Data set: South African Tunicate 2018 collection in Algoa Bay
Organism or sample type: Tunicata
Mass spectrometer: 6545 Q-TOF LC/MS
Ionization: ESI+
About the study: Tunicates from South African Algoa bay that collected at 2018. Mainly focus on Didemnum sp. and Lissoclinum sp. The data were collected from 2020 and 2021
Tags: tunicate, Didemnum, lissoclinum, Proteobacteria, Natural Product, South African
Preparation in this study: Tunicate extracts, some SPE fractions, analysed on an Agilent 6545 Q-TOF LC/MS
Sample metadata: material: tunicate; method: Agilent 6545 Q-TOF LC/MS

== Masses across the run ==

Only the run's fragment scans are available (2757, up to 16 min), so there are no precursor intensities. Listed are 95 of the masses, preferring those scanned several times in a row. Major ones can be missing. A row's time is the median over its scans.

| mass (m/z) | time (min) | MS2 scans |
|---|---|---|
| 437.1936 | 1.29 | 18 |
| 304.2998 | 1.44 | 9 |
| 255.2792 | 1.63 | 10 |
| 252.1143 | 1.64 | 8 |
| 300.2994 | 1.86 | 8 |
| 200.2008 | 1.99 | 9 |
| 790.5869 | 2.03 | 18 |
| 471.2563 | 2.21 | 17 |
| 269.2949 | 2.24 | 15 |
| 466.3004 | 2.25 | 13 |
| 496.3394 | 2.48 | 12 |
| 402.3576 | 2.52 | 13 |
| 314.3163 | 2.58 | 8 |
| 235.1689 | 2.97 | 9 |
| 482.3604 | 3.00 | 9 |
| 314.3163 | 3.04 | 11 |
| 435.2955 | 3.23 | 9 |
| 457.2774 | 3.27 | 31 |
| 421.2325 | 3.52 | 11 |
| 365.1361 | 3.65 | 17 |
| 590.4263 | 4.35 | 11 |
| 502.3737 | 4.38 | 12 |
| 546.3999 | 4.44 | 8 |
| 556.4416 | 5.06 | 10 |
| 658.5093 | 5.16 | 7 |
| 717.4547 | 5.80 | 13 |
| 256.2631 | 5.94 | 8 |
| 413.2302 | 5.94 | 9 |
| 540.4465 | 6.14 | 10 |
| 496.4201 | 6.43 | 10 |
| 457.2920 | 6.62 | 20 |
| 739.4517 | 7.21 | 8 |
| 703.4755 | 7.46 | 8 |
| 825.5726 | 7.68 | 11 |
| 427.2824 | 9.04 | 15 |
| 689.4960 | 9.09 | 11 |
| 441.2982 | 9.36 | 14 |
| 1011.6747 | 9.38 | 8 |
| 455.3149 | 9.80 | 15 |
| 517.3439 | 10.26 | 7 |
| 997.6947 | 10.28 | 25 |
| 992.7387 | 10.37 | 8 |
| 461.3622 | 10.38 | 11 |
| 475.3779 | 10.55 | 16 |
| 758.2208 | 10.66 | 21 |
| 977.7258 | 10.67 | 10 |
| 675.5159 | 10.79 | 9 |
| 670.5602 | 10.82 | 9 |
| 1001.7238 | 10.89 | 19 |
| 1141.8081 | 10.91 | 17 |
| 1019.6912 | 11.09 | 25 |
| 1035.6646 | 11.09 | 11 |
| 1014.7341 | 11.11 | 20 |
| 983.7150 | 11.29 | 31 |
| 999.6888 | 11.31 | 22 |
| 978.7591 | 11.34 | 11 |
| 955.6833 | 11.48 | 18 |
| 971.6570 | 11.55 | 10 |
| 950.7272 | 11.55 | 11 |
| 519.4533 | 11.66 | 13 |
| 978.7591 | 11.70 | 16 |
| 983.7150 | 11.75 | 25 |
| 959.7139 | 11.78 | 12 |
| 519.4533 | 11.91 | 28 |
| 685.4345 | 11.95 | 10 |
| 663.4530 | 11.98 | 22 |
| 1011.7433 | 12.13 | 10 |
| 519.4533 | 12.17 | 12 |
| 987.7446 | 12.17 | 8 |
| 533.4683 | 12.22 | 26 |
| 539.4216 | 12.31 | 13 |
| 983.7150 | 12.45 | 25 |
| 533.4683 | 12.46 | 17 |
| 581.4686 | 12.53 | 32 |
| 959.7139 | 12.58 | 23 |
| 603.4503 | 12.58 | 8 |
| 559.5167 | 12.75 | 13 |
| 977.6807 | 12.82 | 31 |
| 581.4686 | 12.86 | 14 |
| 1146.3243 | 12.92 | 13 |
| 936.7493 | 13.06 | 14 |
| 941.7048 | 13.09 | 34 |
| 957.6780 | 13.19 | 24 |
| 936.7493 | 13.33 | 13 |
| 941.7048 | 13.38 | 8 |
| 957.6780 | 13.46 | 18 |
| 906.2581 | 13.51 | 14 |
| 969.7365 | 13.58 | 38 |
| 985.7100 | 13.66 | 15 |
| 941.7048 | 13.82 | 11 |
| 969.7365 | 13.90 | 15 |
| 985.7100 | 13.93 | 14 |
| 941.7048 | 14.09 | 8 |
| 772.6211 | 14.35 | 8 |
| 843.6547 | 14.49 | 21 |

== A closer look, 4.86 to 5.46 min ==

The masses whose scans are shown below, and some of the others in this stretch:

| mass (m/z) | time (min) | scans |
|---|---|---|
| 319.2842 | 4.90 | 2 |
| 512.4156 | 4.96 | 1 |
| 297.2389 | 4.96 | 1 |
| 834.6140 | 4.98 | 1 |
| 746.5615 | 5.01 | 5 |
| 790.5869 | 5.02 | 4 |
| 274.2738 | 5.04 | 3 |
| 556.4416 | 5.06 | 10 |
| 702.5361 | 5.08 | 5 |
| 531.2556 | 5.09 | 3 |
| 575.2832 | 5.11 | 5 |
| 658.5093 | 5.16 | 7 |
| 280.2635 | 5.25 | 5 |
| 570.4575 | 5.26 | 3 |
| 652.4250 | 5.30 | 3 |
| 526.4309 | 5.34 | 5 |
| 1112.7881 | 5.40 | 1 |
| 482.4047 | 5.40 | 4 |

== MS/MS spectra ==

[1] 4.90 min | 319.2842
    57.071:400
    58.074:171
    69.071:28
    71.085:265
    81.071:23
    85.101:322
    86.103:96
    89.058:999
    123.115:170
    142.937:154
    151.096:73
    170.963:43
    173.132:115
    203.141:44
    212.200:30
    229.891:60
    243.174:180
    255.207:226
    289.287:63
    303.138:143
Ion formula C18H39O4+; adduct and structure open.

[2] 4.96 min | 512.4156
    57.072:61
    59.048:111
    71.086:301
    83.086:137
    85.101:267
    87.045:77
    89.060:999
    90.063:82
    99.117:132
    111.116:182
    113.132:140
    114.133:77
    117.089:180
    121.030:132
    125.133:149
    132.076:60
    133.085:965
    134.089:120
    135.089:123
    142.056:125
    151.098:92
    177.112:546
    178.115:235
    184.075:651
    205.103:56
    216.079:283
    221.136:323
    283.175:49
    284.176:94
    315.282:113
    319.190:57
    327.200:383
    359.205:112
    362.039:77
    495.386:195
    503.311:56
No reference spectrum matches. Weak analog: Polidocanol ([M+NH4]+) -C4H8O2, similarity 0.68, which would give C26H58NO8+. Formula: undetermined. Low-mass fragments fit 125.133 C9H17+, 113.132 C8H17+, 111.116 C8H15+, 99.117 C7H15+, 89.060 C4H9O2+, 87.045 C4H7O2+, 85.101 C6H13+, 83.086 C6H11+, 71.086 C5H11+, 59.048 C3H7O+.

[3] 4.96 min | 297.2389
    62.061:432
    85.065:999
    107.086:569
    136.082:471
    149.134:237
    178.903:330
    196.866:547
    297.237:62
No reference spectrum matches. Formula: undetermined. Low-mass fragments fit 85.065 C5H9O+, 62.061 C2H8NO+.

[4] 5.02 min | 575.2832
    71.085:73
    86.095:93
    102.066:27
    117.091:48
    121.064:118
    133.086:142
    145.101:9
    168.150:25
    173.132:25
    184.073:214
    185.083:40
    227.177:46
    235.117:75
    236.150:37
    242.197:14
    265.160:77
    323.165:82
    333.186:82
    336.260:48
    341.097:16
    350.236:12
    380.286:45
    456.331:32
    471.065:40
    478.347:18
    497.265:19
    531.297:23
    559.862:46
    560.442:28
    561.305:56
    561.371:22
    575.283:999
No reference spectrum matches. Formula: undetermined. Low-mass fragments fit 173.132 C13H17+, 102.066 C3H8N3O+.

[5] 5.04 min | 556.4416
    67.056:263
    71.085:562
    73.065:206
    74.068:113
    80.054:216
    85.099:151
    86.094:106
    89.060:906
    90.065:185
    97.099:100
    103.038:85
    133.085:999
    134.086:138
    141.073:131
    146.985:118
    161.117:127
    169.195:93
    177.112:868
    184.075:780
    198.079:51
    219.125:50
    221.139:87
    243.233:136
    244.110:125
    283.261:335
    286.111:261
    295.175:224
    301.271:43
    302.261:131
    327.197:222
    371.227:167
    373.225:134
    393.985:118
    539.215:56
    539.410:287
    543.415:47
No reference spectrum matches. Formula: undetermined. Low-mass fragments fit 169.195 C12H25+, 89.060 C4H9O2+, 73.065 C4H9O+, 71.085 C5H11+.

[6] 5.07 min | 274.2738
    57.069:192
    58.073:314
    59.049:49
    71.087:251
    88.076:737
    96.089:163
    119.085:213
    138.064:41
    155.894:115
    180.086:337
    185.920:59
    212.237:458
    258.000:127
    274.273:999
Ion formula C16H36NO2+; adduct and structure open.

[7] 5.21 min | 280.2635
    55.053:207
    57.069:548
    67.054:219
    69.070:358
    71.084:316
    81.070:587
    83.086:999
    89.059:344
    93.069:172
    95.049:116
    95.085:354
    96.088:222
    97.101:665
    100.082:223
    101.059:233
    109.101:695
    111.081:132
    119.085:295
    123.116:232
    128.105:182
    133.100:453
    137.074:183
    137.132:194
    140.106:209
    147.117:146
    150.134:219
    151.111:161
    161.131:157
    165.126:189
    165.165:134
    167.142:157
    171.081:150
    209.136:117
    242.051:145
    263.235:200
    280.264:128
Ion formula C18H34NO+; adduct and structure open.
Peak assignments:
  m/z 57.069 C4H9+
  m/z 67.054 C5H7+
  m/z 69.070 C5H9+
  m/z 81.070 C6H9+ loss of C12H25NO
  m/z 83.086 C6H11+ loss of C12H23NO
  m/z 93.069 C7H9+ loss of C11H25NO
  m/z 95.049 C6H7O+ loss of C12H27N
  m/z 95.085 C7H11+ loss of C11H23NO
  m/z 97.101 C7H13+ loss of C11H21NO
  m/z 109.101 C8H13+ loss of C10H21NO
  m/z 111.081 C7H11O+ loss of C11H23N
  m/z 119.085 C9H11+
  m/z 123.116 C9H15+ loss of C9H19NO
  m/z 137.132 C10H17+ loss of C8H17NO
  m/z 147.117 C11H15+
  m/z 167.142 C11H19O+ loss of C7H15N
  m/z 263.235 C18H31O+ loss of NH3
  m/z 280.264 C18H34NO+ (precursor)

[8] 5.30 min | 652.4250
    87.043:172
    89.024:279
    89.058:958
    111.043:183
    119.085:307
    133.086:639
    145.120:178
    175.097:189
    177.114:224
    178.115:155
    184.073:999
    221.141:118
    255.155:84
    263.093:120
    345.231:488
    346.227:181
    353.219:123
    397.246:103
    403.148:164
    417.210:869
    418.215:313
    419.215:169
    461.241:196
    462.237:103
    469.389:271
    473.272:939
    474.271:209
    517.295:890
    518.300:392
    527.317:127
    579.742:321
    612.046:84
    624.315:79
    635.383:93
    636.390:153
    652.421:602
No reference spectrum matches. Formula: undetermined. Low-mass fragments fit 133.086 C6H13O3+, 119.085 C9H11+, 89.024 C3H5O3+.

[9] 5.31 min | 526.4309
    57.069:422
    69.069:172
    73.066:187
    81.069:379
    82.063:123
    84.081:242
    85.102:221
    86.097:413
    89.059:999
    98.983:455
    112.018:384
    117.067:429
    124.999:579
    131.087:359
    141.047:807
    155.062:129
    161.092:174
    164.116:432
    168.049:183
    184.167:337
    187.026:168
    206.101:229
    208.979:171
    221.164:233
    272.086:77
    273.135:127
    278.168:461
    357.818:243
Ion formula C27H60NO8+; adduct and structure open. A better scan would help confirm this.

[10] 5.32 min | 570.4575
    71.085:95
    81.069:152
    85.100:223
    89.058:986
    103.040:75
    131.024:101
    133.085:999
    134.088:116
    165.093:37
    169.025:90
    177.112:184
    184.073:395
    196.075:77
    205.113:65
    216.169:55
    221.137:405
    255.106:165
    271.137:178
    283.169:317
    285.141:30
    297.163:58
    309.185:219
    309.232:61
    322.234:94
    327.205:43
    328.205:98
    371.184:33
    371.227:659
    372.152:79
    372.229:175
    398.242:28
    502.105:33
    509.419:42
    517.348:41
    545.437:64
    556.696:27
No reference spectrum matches. Formula: undetermined. Low-mass fragments fit 85.100 C6H13+, 81.069 C6H9+, 71.085 C5H11+.

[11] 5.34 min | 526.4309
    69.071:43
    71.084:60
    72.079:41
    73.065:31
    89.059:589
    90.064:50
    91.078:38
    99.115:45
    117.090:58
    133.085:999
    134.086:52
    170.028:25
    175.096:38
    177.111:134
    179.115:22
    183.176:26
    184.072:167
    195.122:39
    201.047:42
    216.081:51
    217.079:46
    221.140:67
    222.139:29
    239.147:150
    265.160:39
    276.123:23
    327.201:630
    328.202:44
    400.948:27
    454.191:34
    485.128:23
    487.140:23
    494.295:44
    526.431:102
Ion C27H60NO8+, likely [M+NH4]+ of C27H56O8; structure open. Likely class: Organooxygen compounds.
Possible structures for C27H56O8 [M+NH4]+ (probability):
  CCCCCCCCCCCCCOCCOCCOCCOCCOCCOCCOCCO 18%
  CCCCCCCCCCCC(C)OCCOCCOCCOCCOCCOCCOCCO (in silico) 6%
  none of these 76%
Peak assignments:
  m/z 69.071 C5H9+
  m/z 117.090 C6H13O2+
  m/z 327.201 C14H31O8+ loss of C13H29N
  m/z 526.431 C27H60NO8+ (precursor)

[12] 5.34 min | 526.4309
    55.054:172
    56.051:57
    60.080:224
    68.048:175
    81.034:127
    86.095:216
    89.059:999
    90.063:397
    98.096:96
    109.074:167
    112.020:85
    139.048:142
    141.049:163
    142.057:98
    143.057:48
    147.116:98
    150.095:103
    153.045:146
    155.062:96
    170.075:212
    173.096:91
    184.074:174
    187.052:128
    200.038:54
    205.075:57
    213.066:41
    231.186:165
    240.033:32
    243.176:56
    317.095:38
Ion formula C27H60NO8+; adduct and structure open. A better scan would help confirm this.

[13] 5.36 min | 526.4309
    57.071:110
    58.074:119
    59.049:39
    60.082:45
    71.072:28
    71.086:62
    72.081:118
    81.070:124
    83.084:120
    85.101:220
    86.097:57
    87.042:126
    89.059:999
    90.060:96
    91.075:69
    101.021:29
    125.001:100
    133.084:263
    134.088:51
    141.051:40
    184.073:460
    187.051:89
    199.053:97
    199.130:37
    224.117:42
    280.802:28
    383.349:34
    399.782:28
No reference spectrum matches. Formula: undetermined. Low-mass fragments fit 91.075 C4H11O2+, 89.059 C4H9O2+, 86.097 C5H12N+, 85.101 C6H13+, 81.070 C6H9+, 72.081 C4H10N+, 71.086 C5H11+.

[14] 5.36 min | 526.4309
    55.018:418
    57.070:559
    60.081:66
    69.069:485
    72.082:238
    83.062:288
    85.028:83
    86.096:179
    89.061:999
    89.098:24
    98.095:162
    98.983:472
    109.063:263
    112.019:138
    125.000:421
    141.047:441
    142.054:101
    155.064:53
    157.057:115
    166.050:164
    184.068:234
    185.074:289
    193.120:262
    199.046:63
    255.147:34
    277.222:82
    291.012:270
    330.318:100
Best ion formula, uncertain: C27H60NO8+. A better scan would help confirm this.

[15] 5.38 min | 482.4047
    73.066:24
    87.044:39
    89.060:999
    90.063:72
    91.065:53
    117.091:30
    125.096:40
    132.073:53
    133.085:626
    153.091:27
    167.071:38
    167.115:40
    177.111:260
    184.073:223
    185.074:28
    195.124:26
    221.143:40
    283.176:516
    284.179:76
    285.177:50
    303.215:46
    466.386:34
Ion C25H56NO7+, likely [M+NH4]+ of C25H52O7; structure open. Likely class: Organooxygen compounds.
Possible structures for C25H52O7 [M+NH4]+ (probability):
  CCCCCCCCCCCCCOCCOCCOCCOCCOCCOCCO 50%
  none of these 50%
Peak assignments:
  m/z 283.176 C12H27O7+ loss of C13H29N

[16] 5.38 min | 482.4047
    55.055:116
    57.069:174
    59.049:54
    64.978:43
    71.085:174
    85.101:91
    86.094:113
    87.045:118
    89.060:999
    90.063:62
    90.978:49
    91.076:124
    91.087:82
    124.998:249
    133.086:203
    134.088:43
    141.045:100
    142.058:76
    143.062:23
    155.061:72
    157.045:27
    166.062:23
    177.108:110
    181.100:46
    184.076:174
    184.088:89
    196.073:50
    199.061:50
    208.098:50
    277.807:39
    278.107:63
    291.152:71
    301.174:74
Ion C25H56NO7+, likely [M+NH4]+ of C25H52O7; structure open. Likely class: Organooxygen compounds. A better scan would help confirm this.
Possible structures for C25H52O7 [M+NH4]+ (probability):
  CCCCCCCCCCCCCOCCOCCOCCOCCOCCOCCO 34%
  none of these 66%
Peak assignments:
  m/z 55.055 C4H7+
  m/z 57.069 C4H9+
  m/z 59.049 C3H7O+
  m/z 71.085 C5H11+
  m/z 85.101 C6H13+
  m/z 87.045 C4H7O2+
  m/z 91.076 C4H11O2+

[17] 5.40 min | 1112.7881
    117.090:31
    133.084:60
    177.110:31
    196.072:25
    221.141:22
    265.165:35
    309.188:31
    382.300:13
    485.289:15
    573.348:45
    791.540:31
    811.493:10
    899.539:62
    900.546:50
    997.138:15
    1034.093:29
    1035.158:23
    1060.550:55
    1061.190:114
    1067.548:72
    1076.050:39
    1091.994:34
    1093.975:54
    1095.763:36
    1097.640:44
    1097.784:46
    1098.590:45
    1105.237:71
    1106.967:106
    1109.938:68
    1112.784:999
Best ion formula, uncertain: C54H114NO21+. A better scan would help confirm this.

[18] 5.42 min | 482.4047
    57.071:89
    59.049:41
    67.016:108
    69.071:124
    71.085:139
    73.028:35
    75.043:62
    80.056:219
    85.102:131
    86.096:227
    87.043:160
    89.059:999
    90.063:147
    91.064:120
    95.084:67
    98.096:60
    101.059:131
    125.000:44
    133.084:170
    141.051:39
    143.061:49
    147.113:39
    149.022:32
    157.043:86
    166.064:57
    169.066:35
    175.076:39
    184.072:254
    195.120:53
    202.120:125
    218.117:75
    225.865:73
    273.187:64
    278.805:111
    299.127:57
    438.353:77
Ion formula C25H56NO7+; adduct and structure open. Likely class: Organooxygen compounds. A better scan would help confirm this.
Peak assignments:
  m/z 57.071 C4H9+
  m/z 59.049 C3H7O+
  m/z 69.071 C5H9+
  m/z 71.085 C5H11+
  m/z 75.043 C3H7O2+
  m/z 85.102 C6H13+
  m/z 87.043 C4H7O2+

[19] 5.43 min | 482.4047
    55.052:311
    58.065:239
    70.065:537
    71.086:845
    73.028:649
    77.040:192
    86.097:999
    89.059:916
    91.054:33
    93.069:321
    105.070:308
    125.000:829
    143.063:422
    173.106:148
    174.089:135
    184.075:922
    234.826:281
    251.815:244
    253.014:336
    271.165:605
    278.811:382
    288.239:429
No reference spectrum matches. Formula: undetermined. Low-mass fragments fit 105.070 C8H9+, 93.069 C7H9+, 89.059 C4H9O2+, 86.097 C5H12N+, 73.028 C3H5O2+, 71.086 C5H11+, 70.065 C4H8N+, 58.065 C3H8N+.

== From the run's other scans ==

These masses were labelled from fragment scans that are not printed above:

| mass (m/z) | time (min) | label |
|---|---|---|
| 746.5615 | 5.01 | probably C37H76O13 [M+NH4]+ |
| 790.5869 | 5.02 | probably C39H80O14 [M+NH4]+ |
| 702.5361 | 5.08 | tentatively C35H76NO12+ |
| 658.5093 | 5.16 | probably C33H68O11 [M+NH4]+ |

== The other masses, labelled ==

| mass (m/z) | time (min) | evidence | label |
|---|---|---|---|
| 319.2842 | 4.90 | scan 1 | probably C18H39O4+ |
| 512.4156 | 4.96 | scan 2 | unknown |
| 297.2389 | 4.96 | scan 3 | unknown |
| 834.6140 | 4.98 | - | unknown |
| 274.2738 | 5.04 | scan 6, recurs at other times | probably C16H36NO2+ (perhaps background, or a peak's tail) |
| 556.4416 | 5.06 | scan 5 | unknown |
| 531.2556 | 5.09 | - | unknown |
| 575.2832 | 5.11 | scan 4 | unknown |
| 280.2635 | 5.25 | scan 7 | C18H34NO+ |
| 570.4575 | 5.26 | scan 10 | unknown |
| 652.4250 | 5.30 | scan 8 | unknown |
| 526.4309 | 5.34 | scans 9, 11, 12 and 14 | probably C27H56O8 [M+NH4]+ |
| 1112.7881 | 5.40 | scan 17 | tentatively C54H114NO21+ |
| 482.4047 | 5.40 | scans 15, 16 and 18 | probably C25H52O7 [M+NH4]+ |